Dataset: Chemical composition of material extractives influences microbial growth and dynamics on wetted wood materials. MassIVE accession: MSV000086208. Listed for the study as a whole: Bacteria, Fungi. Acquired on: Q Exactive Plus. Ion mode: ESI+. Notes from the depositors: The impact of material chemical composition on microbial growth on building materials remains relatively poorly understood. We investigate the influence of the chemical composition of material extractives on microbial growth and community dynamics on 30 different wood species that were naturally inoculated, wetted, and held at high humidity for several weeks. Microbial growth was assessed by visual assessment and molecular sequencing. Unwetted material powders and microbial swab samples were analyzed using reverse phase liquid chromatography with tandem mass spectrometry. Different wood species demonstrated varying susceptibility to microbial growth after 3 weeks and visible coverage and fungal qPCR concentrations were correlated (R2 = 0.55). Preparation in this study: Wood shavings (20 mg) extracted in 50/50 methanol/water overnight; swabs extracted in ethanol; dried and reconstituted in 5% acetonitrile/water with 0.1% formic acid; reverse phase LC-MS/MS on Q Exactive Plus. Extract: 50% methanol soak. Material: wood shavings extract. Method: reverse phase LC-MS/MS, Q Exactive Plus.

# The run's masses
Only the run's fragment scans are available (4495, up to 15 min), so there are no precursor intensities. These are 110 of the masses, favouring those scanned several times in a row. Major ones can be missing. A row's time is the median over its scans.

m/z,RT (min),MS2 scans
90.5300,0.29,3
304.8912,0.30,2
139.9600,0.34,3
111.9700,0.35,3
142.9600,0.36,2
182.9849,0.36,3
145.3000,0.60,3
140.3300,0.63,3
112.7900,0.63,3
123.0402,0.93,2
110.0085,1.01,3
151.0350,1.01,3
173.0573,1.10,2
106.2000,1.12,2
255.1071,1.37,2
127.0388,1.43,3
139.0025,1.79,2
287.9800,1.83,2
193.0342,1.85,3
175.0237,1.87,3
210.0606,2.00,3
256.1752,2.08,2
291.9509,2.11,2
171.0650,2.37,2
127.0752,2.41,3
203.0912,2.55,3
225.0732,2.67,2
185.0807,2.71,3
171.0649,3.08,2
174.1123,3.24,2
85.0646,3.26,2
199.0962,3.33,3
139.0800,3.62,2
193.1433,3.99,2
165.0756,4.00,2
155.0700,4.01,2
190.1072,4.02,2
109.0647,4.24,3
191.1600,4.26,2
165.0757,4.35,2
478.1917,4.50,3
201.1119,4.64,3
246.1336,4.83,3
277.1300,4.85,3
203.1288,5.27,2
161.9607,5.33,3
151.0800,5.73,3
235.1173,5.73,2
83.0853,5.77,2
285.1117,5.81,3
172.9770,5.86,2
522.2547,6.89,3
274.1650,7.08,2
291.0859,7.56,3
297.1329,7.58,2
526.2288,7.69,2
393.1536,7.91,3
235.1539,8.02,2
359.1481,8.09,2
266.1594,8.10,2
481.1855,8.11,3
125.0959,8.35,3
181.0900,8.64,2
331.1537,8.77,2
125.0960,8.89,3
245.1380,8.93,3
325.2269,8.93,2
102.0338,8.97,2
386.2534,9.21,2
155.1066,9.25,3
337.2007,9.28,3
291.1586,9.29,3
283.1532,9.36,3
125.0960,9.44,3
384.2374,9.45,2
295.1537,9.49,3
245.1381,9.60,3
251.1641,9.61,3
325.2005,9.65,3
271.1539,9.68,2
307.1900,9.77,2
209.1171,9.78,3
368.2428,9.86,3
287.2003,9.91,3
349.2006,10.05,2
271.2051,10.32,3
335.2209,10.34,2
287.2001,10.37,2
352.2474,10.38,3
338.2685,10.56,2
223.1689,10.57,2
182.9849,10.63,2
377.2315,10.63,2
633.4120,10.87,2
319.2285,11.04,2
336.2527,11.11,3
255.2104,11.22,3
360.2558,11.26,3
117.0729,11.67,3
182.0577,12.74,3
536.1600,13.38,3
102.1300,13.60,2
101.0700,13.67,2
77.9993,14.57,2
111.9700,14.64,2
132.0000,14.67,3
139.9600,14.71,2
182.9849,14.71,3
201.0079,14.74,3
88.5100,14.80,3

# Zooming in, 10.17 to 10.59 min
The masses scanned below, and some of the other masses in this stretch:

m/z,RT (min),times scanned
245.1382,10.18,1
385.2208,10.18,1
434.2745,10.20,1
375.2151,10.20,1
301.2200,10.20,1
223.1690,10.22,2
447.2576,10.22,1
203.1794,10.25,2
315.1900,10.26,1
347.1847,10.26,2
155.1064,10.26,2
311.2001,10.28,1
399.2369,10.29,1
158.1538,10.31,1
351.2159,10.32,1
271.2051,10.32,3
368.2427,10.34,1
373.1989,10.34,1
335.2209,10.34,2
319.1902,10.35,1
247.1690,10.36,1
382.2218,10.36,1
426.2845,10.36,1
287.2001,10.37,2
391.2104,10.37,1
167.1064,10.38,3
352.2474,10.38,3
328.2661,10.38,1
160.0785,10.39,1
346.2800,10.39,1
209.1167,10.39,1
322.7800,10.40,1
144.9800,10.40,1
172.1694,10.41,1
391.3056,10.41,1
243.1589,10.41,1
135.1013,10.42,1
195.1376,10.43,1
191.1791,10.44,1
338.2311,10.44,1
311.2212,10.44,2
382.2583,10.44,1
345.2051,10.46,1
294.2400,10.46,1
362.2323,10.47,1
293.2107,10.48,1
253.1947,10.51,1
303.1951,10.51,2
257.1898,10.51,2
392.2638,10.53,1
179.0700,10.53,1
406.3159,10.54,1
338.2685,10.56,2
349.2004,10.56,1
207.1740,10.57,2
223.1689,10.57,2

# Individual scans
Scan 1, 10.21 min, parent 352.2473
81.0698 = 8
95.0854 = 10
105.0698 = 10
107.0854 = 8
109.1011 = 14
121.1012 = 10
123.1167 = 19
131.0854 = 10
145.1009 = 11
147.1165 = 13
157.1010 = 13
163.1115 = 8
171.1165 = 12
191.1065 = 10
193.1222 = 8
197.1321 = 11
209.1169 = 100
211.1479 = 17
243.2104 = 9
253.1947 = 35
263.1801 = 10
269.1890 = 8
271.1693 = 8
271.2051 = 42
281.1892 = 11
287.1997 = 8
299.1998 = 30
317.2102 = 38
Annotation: Likely formula C20H30O4 ([M+NH4]+, ion C20H34NO4+). Estimated probability 0.97.
Fragment ions: 81.0698: C6H9+; 95.0854: C7H11+; 105.0698: C8H9+; 107.0854: C8H11+; 109.1011: C8H13+; 121.1012: C9H13+; 123.1167: C9H15+; 131.0854: C10H11+; 145.1009: C11H13+; 147.1165: C11H15+; 157.1010: C12H13+; 163.1115: C11H15O+; 171.1165: C13H15+; 191.1065: C12H15O2+; 193.1222: C12H17O2+; 209.1169: C12H17O3+; 243.2104: C18H27+; 253.1947: C19H25+; 263.1801: C20H23+; 269.1890: C19H25O+; 271.1693: C18H23O2+; 271.2051: C19H27O+; 281.1892: C20H25O+; 287.1997: C19H27O2+; 299.1998: C20H27O2+ (loss of 2 H2O + NH3); 317.2102: C20H29O3+ (loss of H2O + NH3)

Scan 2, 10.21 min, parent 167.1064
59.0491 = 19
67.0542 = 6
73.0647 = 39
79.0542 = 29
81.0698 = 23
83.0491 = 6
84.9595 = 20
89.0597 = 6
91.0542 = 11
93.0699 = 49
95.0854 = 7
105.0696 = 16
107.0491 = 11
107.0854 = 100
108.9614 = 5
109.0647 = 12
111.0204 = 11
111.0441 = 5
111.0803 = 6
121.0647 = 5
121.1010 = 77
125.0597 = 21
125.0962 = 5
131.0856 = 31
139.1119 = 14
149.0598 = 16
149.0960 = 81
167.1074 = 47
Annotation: Composition C10H15O2+; not identified further. Estimated probability 1.00.
Fragment ions: 59.0491: C3H7O+; 67.0542: C5H7+; 73.0647: C4H9O+ (loss of C6H6O); 79.0542: C6H7+ (loss of C4H8O2); 81.0698: C6H9+ (loss of C4H6O2); 83.0491: C5H7O+ (loss of C5H8O); 91.0542: C7H7+ (loss of C3H8O2); 93.0699: C7H9+ (loss of C3H6O2); 95.0854: C7H11+ (loss of C3H4O2); 105.0696: C8H9+ (loss of C2H6O2); 107.0491: C7H7O+ (loss of C3H8O); 107.0854: C8H11+ (loss of C2H4O2); 109.0647: C7H9O+ (loss of C3H6O); 111.0441: C6H7O2+ (loss of C4H8); 111.0803: C7H11O+ (loss of C3H4O); 121.0647: C8H9O+ (loss of C2H6O); 121.1010: C9H13+ (loss of CH2O2); 125.0597: C7H9O2+ (loss of C3H6); 125.0962: C8H13O+ (loss of C2H2O); 131.0856: C10H11+ (loss of 2 H2O); 139.1119: C9H15O+ (loss of CO); 149.0960: C10H13O+ (loss of H2O); 167.1074: C10H15O2+ precursor

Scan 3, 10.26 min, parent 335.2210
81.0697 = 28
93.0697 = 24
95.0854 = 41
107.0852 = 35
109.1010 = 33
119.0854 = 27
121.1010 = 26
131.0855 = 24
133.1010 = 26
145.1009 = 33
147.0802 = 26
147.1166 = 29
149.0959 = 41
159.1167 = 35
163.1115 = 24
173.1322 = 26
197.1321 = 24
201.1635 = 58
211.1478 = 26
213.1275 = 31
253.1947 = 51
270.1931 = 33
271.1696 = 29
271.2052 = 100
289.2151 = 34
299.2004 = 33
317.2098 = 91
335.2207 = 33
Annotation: Elutes with scan 1, and together they fit one molecule, C20H30O4, as [M+NH4]+ there and [M+H]+ here. The ion is then C20H31O4+.
Possible structures for C20H30O4 [M+H]+ (probability): 9% C=CC1(C)CC(O)C2(CCC3C(C)(C(=O)O)CCCC3(C)C2=O)C1; 7% 8alpha-8-Hydroxy-12-oxo-13-abieten-18-oic acid, CC(C)C1=CC2(O)CCC3C(C)(C(=O)O)CCCC3(C)C2CC1=O; 84% other
Fragment ions: 81.0697: C6H9+; 93.0697: C7H9+; 95.0854: C7H11+; 107.0852: C8H11+; 109.1010: C8H13+; 119.0854: C9H11+; 121.1010: C9H13+; 131.0855: C10H11+; 133.1010: C10H13+; 145.1009: C11H13+; 147.0802: C10H11O+; 147.1166: C11H15+; 149.0959: C10H13O+; 159.1167: C12H15+; 163.1115: C11H15O+; 173.1322: C13H17+; 201.1635: C15H21+; 253.1947: C19H25+; 271.1696: C18H23O2+; 271.2052: C19H27O+ (loss of CH2O2 + H2O); 289.2151: C19H29O2+ (loss of CH2O2); 299.2004: C20H27O2+ (loss of 2 H2O); 317.2098: C20H29O3+ (loss of H2O); 335.2207: C20H31O4+ precursor

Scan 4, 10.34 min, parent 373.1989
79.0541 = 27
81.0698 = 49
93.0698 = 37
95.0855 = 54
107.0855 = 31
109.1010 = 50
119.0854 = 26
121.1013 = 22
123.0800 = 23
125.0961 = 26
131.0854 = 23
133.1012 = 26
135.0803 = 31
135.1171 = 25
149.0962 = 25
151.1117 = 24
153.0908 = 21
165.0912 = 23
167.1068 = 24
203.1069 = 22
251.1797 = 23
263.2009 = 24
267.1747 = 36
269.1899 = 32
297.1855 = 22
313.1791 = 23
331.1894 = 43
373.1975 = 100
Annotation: Neutral losses: C2H2O to 331.1894. Low-mass fragments fit 167.1068 C10H15O2+, 165.0912 C10H13O2+, 151.1117 C10H15O+, 149.0962 C10H13O+, 135.1171 C10H15+, 135.0803 C9H11O+, 133.1012 C10H13+, 131.0854 C10H11+, 125.0961 C8H13O+, 123.0800 C8H11O+, 121.1013 C9H13+, 119.0854 C9H11+, 109.1010 C8H13+, 107.0855 C8H11+, 95.0855 C7H11+, 93.0698 C7H9+, 81.0698 C6H9+, 79.0541 C6H7+. No formula scored well. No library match.

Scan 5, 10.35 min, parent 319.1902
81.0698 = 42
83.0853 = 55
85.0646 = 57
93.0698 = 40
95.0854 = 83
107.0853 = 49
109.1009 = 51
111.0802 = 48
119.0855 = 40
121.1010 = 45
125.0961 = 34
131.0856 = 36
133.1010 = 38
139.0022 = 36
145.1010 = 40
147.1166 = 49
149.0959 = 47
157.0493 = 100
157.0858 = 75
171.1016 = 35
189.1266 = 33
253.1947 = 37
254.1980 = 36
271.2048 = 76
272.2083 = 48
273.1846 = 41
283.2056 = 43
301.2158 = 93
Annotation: Tentative composition C19H27O4+. Estimated probability 0.90.
Fragment ions: 81.0698: C6H9+; 83.0853: C6H11+; 85.0646: C5H9O+; 93.0698: C7H9+; 95.0854: C7H11+; 107.0853: C8H11+; 109.1009: C8H13+; 111.0802: C7H11O+; 119.0855: C9H11+; 121.1010: C9H13+; 125.0961: C8H13O+; 131.0856: C10H11+; 133.1010: C10H13+; 145.1010: C11H13+; 147.1166: C11H15+; 149.0959: C10H13O+; 157.0493: C7H9O4+; 157.0858: C8H13O3+; 171.1016: C9H15O3+; 189.1266: C13H17O+; 273.1846: C18H25O2+ (loss of CH2O2)

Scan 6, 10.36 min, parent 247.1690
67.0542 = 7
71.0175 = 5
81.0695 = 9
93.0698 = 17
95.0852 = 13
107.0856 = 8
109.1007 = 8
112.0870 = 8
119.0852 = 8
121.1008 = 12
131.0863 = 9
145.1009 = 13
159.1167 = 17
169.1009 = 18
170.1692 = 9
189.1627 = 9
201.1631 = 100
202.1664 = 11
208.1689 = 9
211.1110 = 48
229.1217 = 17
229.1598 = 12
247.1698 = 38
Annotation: Likely formula C16H22O2 ([M+H]+, ion C16H23O2+). Estimated probability 0.72.
Fragment ions: 67.0542: C5H7+; 81.0695: C6H9+; 93.0698: C7H9+; 95.0852: C7H11+; 107.0856: C8H11+; 109.1007: C8H13+; 119.0852: C9H11+; 121.1008: C9H13+; 131.0863: C10H11+; 145.1009: C11H13+; 159.1167: C12H15+ (loss of C4H8O2); 169.1009: C13H13+; 189.1627: C14H21+ (loss of C2H2O2); 201.1631: C15H21+ (loss of CH2O2); 247.1698: C16H23O2+ precursor

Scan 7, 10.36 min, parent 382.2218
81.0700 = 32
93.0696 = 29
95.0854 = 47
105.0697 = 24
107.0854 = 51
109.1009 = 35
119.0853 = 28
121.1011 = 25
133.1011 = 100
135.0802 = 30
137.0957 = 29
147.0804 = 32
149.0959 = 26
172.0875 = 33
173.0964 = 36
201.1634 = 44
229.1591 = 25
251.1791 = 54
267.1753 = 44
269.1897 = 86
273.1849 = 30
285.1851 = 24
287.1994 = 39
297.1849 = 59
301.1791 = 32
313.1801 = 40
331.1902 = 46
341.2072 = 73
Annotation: Tentative composition C20H32NO6+. Estimated probability 0.81.
Fragment ions: 81.0700: C6H9+; 93.0696: C7H9+; 95.0854: C7H11+; 105.0697: C8H9+; 107.0854: C8H11+; 109.1009: C8H13+; 119.0853: C9H11+; 121.1011: C9H13+; 133.1011: C10H13+; 135.0802: C9H11O+; 137.0957: C9H13O+; 147.0804: C10H11O+; 149.0959: C10H13O+; 172.0875: C12H12O+•; 173.0964: C12H13O+; 201.1634: C15H21+; 229.1591: C16H21O+; 251.1791: C19H23+; 269.1897: C19H25O+; 273.1849: C18H25O2+; 285.1851: C19H25O2+; 287.1994: C19H27O2+ (loss of CH5NO4); 301.1791: C19H25O3+

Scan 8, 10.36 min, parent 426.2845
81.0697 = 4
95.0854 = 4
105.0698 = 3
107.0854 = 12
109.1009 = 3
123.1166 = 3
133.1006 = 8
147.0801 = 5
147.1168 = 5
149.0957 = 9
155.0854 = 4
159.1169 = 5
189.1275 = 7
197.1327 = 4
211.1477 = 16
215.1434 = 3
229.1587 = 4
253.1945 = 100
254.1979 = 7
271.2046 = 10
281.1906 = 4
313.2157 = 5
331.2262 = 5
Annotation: Likely formula C23H36O6 ([M+NH4]+, ion C23H40NO6+). Much of the strong signal is not assigned to this ion.

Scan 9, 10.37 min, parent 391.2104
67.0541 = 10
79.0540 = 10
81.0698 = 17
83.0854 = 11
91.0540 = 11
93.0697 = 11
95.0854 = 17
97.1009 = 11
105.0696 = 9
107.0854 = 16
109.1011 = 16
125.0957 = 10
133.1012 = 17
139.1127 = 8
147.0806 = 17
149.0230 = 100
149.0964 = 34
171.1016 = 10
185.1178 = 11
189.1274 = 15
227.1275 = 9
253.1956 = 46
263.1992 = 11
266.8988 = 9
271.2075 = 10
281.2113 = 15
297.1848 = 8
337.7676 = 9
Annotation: Likely formula C22H30O6 ([M+H]+, ion C22H31O6+). Estimated probability 0.78.
Possible structures for C22H30O6 [M+H]+ (probability): 29% C=C1C(=O)C23CC1CCC2C1(COC3=O)C(OC(C)=O)CCC(C)(C)C1CO; 5% CC(=O)OC1CCC2(C)C(CCC3=CC(=O)OC3O)=C(C)C(=O)CC2C1(C)C; 66% other
Fragment ions: 67.0541: C5H7+; 79.0540: C6H7+; 81.0698: C6H9+; 83.0854: C6H11+; 91.0540: C7H7+; 93.0697: C7H9+; 95.0854: C7H11+; 97.1009: C7H13+; 105.0696: C8H9+; 107.0854: C8H11+; 109.1011: C8H13+; 125.0957: C8H13O+; 133.1012: C10H13+; 147.0806: C10H11O+; 149.0230: C8H5O3+; 149.0964: C10H13O+; 171.1016: C9H15O3+; 185.1178: C10H17O3+; 189.1274: C13H17O+; 227.1275: C12H19O4+; 253.1956: C19H25+; 263.1992: C17H27O2+; 297.1848: C20H25O2+ (loss of C2H6O4)

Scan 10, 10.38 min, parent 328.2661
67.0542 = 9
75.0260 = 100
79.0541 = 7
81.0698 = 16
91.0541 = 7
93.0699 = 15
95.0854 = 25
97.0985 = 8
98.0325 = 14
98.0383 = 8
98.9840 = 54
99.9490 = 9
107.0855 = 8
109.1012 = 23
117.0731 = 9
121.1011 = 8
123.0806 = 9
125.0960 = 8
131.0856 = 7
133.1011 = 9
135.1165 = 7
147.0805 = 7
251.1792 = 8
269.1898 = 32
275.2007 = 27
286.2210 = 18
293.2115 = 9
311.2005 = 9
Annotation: Low-mass fragments fit 125.0960 C8H13O+, 123.0806 C8H11O+, 121.1011 C9H13+, 109.1012 C8H13+, 107.0855 C8H11+, 95.0854 C7H11+, 93.0699 C7H9+, 91.0541 C7H7+, 81.0698 C6H9+, 79.0541 C6H7+, 67.0542 C5H7+. No formula scored well. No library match.

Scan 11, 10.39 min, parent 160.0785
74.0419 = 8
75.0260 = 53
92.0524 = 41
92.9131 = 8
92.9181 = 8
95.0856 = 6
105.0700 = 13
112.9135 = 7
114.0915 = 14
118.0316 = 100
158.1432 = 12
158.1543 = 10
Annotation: Tentative composition C7H14NOS+. Estimated probability 0.57.
Fragment ions: 75.0260: C3H7S+ (loss of C4H7NO); 92.0524: C3H10NS+ (loss of C4H4O); 95.0856: C7H11+ (loss of H3NOS); 114.0915: C6H12NO+ (loss of CH2S); 118.0316: C4H8NOS+ (loss of C3H6)

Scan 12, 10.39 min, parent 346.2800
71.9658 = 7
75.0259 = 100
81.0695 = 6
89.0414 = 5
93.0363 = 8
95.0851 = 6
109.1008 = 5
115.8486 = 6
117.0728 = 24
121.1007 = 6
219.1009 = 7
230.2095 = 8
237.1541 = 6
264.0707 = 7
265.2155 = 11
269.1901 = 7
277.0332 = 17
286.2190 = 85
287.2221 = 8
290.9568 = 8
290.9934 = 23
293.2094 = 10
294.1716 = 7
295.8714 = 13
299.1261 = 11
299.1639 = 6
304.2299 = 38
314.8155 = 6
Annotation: Low-mass fragments fit 121.1007 C9H13+, 109.1008 C8H13+, 95.0851 C7H11+, 81.0695 C6H9+. No formula scored well. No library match.

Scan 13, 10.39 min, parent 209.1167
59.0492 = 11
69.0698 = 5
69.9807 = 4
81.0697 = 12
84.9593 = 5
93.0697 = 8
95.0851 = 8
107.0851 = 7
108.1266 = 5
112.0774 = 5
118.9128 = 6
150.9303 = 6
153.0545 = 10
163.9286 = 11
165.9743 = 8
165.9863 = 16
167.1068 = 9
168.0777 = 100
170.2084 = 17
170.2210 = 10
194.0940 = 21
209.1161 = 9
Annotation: Likely formula C12H16O3 ([M+H]+, ion C12H17O3+). Estimated probability 0.87.
Possible structures for C12H16O3 [M+H]+ (probability): 38% Elemicin, C=CCc1cc(OC)c(OC)c(OC)c1; 14% gamma-Asarone, C=CCc1cc(OC)c(OC)cc1OC; 4% 2,4-dimethoxy-3-methyl-6-prop-2-enylphenol, C=CCc1cc(OC)c(C)c(OC)c1O; 44% other
Fragment ions: 59.0492: C3H7O+; 69.0698: C5H9+; 81.0697: C6H9+; 93.0697: C7H9+; 95.0851: C7H11+; 107.0851: C8H11+; 153.0545: C8H9O3+ (loss of C4H8); 167.1068: C10H15O2+ (loss of C2H2O); 168.0777: C9H12O3+•; 194.0940: C11H14O3+•; 209.1161: C12H17O3+ precursor

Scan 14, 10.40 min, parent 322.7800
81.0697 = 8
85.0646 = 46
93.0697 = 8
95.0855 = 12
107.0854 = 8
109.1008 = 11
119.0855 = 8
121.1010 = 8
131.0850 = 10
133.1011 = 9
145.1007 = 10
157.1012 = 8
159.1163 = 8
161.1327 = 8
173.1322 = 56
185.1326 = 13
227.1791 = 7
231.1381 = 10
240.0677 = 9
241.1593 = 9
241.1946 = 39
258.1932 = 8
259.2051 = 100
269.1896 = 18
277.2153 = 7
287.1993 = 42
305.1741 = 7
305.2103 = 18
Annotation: Low-mass fragments fit 121.1010 C9H13+, 119.0855 C9H11+, 109.1008 C8H13+, 107.0854 C8H11+, 95.0855 C7H11+, 93.0697 C7H9+, 85.0646 C5H9O+, 81.0697 C6H9+. No formula scored well. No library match.

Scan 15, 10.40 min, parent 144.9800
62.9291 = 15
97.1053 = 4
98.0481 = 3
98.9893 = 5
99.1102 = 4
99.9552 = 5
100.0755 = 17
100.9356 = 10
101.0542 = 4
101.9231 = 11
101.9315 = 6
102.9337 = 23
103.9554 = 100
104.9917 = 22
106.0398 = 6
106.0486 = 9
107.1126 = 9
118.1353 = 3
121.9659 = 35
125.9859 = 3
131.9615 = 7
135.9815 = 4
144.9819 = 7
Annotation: Reads as inorganic or metal-containing ion. Estimated probability 0.80.

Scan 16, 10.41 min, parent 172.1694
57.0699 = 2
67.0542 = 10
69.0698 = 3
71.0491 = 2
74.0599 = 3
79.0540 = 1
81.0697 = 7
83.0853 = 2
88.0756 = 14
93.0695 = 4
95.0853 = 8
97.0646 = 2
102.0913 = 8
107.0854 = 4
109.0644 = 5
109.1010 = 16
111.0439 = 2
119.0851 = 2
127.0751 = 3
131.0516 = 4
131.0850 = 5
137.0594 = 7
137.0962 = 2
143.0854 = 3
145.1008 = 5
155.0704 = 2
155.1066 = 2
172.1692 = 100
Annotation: Likely formula C10H21NO ([M+H]+, ion C10H22NO+). Estimated probability 0.83.
Possible structures for C10H21NO [M+H]+ (probability): 11% Decanamide, CCCCCCCCCC(N)=O; 89% other
Fragment ions: 57.0699: C4H9+; 67.0542: C5H7+; 69.0698: C5H9+; 71.0491: C4H7O+; 74.0599: C3H8NO+ (loss of C7H14); 79.0540: C6H7+; 81.0697: C6H9+; 83.0853: C6H11+ (loss of C4H11NO); 88.0756: C4H10NO+ (loss of C6H12); 93.0695: C7H9+; 95.0853: C7H11+; 102.0913: C5H12NO+ (loss of C5H10); 109.1010: C8H13+; 172.1692: C10H22NO+ precursor

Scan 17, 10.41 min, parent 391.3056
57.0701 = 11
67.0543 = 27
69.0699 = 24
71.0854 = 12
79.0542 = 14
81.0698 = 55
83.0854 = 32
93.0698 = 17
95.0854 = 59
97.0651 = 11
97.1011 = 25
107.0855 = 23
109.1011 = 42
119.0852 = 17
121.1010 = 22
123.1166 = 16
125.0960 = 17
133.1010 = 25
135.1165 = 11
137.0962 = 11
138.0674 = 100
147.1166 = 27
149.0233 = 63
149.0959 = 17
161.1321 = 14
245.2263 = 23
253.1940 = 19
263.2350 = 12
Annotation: Low-mass fragments fit 161.1321 C12H17+, 149.0959 C10H13O+, 147.1166 C11H15+, 137.0962 C9H13O+, 135.1165 C10H15+, 133.1010 C10H13+, 125.0960 C8H13O+, 123.1166 C9H15+, 121.1010 C9H13+, 119.0852 C9H11+, 109.1011 C8H13+, 107.0855 C8H11+, 97.1011 C7H13+, 97.0651 C6H9O+, 95.0854 C7H11+, 93.0698 C7H9+, 83.0854 C6H11+, 81.0698 C6H9+, 79.0542 C6H7+, 71.0854 C5H11+, 69.0699 C5H9+, 67.0543 C5H7+, 57.0701 C4H9+. No formula scored well. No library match.

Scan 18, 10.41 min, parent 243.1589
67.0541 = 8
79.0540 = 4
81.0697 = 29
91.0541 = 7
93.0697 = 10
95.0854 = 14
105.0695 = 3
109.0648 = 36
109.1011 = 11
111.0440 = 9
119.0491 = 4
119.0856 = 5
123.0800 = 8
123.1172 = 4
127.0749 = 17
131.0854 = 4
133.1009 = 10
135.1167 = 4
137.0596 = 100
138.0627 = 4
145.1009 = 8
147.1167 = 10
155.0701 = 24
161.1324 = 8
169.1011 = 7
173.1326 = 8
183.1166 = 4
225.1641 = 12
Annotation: Likely formula C13H22O4 ([M+H]+, ion C13H23O4+). Estimated probability 0.88.
Fragment ions: 67.0541: C5H7+; 79.0540: C6H7+; 81.0697: C6H9+; 91.0541: C7H7+; 93.0697: C7H9+; 95.0854: C7H11+; 109.0648: C7H9O+; 109.1011: C8H13+; 111.0440: C6H7O2+; 119.0491: C8H7O+; 119.0856: C9H11+; 123.0800: C8H11O+; 123.1172: C9H15+; 127.0749: C7H11O2+; 133.1009: C10H13+; 145.1009: C11H13+; 147.1167: C11H15+; 155.0701: C8H11O3+ (loss of C5H12O); 161.1324: C12H17+

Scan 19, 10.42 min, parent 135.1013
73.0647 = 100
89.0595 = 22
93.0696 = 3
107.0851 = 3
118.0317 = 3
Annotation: [M+H]+ of C6H14O3, probably 2-(2-Ethoxyethoxy)ethanol, CCOCCOCCO. Estimated probability 0.80.
Possible structures for C6H14O3 [M+H]+ (probability): 80% 2-(2-Ethoxyethoxy)ethanol, CCOCCOCCO; 20% other
Fragment ions: 73.0647: C4H9O+ (loss of C2H6O2); 89.0595: C4H9O2+ (loss of C2H6O)

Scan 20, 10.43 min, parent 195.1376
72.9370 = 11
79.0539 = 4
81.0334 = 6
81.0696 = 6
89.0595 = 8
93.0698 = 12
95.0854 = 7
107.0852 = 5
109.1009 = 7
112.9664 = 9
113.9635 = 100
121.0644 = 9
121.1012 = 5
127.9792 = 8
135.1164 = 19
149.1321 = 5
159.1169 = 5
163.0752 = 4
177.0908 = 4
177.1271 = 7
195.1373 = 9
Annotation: Composition C12H19O2+; not identified further. Much of the strong signal is not assigned to this ion.

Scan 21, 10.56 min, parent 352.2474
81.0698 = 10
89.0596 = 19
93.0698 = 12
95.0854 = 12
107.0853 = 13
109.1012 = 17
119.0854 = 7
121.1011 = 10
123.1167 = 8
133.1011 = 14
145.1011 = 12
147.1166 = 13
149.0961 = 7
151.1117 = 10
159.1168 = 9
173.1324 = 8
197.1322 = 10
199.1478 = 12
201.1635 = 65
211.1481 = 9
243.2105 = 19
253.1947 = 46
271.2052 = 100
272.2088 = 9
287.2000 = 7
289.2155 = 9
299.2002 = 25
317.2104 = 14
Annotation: Likely formula C20H30O4 ([M+NH4]+, ion C20H34NO4+). Estimated probability 0.97.
Possible structures for C20H30O4 [M+NH4]+ (probability): 6% CC12CCC3(C1)C(=O)CC1C(C)(C(=O)O)CCCC1(C)C3C(O)C2; 5% CC12CCOC1C1C(=O)CC3C(C)(C(=O)O)CCCC3(C)C1CC2; 89% other
Fragment ions: 81.0698: C6H9+; 93.0698: C7H9+; 95.0854: C7H11+; 107.0853: C8H11+; 109.1012: C8H13+; 119.0854: C9H11+; 121.1011: C9H13+; 123.1167: C9H15+; 133.1011: C10H13+; 145.1011: C11H13+; 147.1166: C11H15+; 149.0961: C10H13O+; 151.1117: C10H15O+; 159.1168: C12H15+; 173.1324: C13H17+; 201.1635: C15H21+; 243.2105: C18H27+; 253.1947: C19H25+; 271.2052: C19H27O+; 287.2000: C19H27O2+; 289.2155: C19H29O2+ (loss of CH5NO2); 299.2002: C20H27O2+ (loss of 2 H2O + NH3); 317.2104: C20H29O3+ (loss of H2O + NH3)

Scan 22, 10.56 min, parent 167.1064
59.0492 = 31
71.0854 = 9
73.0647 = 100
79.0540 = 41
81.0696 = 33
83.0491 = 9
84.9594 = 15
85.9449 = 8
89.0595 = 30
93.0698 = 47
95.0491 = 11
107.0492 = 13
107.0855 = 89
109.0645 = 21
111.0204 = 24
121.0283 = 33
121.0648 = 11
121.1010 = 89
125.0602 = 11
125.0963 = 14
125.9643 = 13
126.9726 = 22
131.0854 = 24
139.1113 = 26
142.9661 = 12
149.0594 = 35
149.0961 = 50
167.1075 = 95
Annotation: Composition C10H15O2+; not identified further. Estimated probability 1.00.
Fragment ions: 59.0492: C3H7O+; 71.0854: C5H11+ (loss of C5H4O2); 73.0647: C4H9O+ (loss of C6H6O); 79.0540: C6H7+ (loss of C4H8O2); 81.0696: C6H9+ (loss of C4H6O2); 83.0491: C5H7O+ (loss of C5H8O); 93.0698: C7H9+ (loss of C3H6O2); 95.0491: C6H7O+ (loss of C4H8O); 107.0492: C7H7O+ (loss of C3H8O); 107.0855: C8H11+ (loss of C2H4O2); 109.0645: C7H9O+ (loss of C3H6O); 121.0648: C8H9O+ (loss of C2H6O); 121.1010: C9H13+ (loss of CH2O2); 125.0602: C7H9O2+ (loss of C3H6); 125.0963: C8H13O+ (loss of C2H2O); 131.0854: C10H11+ (loss of 2 H2O); 139.1113: C9H15O+ (loss of CO); 149.0961: C10H13O+ (loss of H2O); 167.1075: C10H15O2+ precursor

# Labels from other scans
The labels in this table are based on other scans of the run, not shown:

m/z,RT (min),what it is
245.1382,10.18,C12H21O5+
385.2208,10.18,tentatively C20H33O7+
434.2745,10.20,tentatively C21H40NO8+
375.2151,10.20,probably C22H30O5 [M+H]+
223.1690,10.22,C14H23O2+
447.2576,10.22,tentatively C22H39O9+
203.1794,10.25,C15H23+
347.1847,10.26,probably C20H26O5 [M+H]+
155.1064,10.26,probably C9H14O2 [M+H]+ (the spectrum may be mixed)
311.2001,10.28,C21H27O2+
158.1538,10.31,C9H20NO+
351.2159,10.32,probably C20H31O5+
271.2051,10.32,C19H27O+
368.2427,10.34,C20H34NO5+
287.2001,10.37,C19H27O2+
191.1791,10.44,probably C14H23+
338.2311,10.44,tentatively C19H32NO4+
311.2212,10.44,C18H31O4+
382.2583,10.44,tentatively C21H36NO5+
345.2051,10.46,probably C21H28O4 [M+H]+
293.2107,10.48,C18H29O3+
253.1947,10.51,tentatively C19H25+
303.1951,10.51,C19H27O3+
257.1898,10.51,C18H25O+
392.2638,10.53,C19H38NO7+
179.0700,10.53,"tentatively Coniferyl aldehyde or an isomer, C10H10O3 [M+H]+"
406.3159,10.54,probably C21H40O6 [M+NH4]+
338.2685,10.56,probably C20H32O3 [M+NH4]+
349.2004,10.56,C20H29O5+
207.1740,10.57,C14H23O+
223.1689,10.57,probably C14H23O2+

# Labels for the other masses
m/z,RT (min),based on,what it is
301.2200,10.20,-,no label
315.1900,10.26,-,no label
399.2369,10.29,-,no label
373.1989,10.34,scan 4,no label
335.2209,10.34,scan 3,probably C20H30O4 [M+H]+
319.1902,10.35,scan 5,tentatively C19H27O4+
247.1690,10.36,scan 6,probably C16H22O2 [M+H]+
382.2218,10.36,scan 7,tentatively C20H32NO6+
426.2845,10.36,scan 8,probably C23H36O6 [M+NH4]+ (the spectrum may be mixed)
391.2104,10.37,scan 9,probably C22H30O6 [M+H]+
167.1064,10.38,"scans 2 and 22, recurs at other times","C10H15O2+ (perhaps background, or a peak's tail)"
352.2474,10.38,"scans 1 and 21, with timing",probably [M+NH4]+ of the molecule that gives 335.2209 (C20H30O4)
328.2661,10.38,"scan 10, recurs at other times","no label (perhaps background, or a peak's tail)"
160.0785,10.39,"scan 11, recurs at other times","tentatively C7H14NOS+ (perhaps background, or a peak's tail)"
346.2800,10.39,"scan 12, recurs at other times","no label (perhaps background, or a peak's tail)"
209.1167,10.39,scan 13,probably C12H16O3 [M+H]+
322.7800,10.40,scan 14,no label
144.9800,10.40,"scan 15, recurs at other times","probably an inorganic or metal-containing ion (perhaps background, or a peak's tail)"
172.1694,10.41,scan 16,probably C10H21NO [M+H]+
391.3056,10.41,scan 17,no label
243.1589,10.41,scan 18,probably C13H22O4 [M+H]+
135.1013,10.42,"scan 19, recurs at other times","likely 2-(2-Ethoxyethoxy)ethanol, C6H14O3 [M+H]+, usually a lab contaminant (perhaps background, or a peak's tail)"
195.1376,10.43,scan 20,probably C12H19O2+ (the spectrum may be mixed)
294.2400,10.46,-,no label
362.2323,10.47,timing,probably [M+NH4]+ of the molecule that gives 345.2051 (C21H28O4)

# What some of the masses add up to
- At 10.34 min, 2 masses probably come from one molecule, C20H30O4: 335.2209 [M+H]+ and 352.2474 [M+NH4]+.
- At 10.46 min, 2 masses probably come from one molecule, C21H28O4: 345.2051 [M+H]+ and 362.2323 [M+NH4]+.